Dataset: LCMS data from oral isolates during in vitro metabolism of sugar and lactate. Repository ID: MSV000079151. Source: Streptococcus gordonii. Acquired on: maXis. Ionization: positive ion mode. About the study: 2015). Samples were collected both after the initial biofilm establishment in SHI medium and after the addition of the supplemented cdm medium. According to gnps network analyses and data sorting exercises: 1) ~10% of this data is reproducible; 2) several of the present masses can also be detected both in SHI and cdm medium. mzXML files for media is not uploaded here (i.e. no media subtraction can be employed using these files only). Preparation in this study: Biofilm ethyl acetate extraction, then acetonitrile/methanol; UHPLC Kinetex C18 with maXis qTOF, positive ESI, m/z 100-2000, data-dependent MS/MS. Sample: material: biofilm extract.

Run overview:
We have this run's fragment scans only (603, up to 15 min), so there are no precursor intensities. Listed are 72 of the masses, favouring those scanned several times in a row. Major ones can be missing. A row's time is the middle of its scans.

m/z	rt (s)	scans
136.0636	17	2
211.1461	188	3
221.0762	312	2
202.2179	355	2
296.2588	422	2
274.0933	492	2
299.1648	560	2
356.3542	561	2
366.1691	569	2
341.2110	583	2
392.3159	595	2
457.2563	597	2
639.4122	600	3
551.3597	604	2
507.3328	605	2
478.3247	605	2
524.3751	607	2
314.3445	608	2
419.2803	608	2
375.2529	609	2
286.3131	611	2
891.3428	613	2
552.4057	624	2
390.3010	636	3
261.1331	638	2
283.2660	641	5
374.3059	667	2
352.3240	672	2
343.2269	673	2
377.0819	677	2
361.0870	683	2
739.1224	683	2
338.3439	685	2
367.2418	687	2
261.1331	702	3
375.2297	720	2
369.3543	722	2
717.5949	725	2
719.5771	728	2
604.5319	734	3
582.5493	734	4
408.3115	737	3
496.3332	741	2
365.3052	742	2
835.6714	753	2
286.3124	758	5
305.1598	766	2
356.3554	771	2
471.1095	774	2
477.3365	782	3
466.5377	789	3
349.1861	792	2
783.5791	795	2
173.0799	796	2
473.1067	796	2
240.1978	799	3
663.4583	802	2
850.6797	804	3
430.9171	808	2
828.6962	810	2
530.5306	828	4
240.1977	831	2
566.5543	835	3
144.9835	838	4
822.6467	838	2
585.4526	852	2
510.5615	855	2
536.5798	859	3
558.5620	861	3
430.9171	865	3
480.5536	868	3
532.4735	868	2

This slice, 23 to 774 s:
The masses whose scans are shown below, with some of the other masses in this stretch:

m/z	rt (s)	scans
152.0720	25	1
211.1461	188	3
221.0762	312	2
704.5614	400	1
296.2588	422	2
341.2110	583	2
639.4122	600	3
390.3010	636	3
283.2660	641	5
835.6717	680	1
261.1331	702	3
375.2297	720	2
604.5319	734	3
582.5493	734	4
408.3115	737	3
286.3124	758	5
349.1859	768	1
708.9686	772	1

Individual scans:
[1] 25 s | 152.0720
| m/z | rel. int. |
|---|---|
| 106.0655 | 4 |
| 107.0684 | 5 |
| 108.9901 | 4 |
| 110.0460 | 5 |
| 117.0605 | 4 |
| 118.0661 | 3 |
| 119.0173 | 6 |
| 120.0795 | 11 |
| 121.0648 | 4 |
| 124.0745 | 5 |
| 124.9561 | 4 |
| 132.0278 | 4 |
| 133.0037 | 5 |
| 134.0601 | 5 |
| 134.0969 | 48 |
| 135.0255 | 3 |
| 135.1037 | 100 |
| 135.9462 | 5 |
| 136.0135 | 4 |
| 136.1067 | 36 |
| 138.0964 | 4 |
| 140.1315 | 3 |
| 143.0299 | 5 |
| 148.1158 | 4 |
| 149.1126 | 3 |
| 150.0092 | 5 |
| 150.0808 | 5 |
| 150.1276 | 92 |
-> Best ion formula, uncertain: C8H10NO2+. Another ion of the same compound would help confirm this. Some main peaks are unassigned, so the spectrum may be mixed.

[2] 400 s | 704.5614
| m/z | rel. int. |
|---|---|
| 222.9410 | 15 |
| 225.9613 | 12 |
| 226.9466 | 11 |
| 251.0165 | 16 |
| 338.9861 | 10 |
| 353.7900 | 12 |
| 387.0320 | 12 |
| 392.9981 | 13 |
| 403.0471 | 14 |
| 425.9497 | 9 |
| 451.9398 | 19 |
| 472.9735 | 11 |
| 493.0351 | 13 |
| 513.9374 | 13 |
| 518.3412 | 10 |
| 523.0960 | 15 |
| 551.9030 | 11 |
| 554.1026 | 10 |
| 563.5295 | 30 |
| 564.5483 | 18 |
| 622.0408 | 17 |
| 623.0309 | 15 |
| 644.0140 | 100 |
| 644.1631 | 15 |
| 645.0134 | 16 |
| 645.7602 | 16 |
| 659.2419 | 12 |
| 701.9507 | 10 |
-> Best ion formula, uncertain: C39H79NO7P+. Some main peaks are unassigned, so the spectrum may be mixed.

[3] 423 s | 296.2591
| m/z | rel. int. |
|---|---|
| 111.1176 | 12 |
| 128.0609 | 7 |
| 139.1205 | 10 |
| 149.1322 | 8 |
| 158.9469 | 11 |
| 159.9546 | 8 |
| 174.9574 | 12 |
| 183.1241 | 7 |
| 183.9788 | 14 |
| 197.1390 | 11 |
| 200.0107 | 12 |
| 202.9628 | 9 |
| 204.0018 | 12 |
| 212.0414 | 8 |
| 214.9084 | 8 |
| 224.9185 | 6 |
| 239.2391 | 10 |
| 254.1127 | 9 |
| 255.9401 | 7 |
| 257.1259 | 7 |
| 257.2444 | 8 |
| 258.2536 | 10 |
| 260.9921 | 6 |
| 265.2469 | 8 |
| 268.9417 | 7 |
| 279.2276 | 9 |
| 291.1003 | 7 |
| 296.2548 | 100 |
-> Best ion formula, uncertain: C18H34NO2+.

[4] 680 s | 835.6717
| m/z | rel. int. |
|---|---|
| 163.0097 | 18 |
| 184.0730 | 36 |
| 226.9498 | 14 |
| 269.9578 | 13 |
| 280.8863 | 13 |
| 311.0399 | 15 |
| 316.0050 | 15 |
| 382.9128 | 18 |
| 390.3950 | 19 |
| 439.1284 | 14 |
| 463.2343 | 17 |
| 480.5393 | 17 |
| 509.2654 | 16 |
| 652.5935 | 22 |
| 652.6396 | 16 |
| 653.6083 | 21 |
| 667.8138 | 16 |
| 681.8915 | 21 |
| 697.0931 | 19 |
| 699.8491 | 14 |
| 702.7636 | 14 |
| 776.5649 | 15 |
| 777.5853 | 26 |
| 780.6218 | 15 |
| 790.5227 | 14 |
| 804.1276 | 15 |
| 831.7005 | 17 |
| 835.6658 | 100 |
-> Best ion formula, uncertain: C47H93N2NaO6P+. Another ion of the same compound would help confirm this.

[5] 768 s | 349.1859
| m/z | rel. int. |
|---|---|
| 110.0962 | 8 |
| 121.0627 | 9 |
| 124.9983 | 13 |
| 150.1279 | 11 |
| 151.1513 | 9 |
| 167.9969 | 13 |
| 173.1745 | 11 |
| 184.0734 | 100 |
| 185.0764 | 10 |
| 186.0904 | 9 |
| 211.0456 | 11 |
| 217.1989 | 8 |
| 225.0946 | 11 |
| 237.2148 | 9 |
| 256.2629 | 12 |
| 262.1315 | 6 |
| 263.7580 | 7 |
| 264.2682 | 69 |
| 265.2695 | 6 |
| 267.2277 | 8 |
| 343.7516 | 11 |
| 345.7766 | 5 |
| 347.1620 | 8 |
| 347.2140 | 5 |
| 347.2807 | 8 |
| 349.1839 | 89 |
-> By mass alone: 173.1745 C8H21N4+, 150.1279 C10H16N+.

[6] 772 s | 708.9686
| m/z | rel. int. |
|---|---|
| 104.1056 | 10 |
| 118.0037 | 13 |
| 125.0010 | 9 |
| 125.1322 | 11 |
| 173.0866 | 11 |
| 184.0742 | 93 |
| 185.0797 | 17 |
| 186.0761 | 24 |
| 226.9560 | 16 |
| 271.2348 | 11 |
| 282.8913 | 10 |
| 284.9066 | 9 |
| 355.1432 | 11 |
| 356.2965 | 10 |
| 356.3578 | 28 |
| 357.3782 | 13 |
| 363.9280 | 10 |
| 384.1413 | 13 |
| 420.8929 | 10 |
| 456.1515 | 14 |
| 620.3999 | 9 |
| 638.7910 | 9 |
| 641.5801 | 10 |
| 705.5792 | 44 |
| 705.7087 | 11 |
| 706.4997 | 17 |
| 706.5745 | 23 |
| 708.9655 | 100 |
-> By mass alone: 125.1322 C9H17+, 104.1056 C5H14NO+.

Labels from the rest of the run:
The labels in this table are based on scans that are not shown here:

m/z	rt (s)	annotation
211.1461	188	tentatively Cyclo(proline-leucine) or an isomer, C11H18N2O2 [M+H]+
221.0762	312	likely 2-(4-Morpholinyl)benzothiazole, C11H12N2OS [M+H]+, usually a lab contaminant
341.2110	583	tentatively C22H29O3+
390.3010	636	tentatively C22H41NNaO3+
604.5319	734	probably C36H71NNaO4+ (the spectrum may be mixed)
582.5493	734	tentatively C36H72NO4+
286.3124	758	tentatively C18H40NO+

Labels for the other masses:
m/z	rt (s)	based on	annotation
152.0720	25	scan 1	tentatively C8H10NO2+ (the spectrum may be mixed)
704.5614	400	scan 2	tentatively C39H79NO7P+ (the spectrum may be mixed)
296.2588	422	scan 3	tentatively C18H34NO2+
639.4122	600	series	probably a PEG-type polymer or detergent, one of a series 44.026 Da apart in neutral mass
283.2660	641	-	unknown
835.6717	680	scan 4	tentatively C47H93N2NaO6P+
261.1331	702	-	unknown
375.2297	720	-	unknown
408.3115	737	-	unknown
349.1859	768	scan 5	unknown
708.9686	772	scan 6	unknown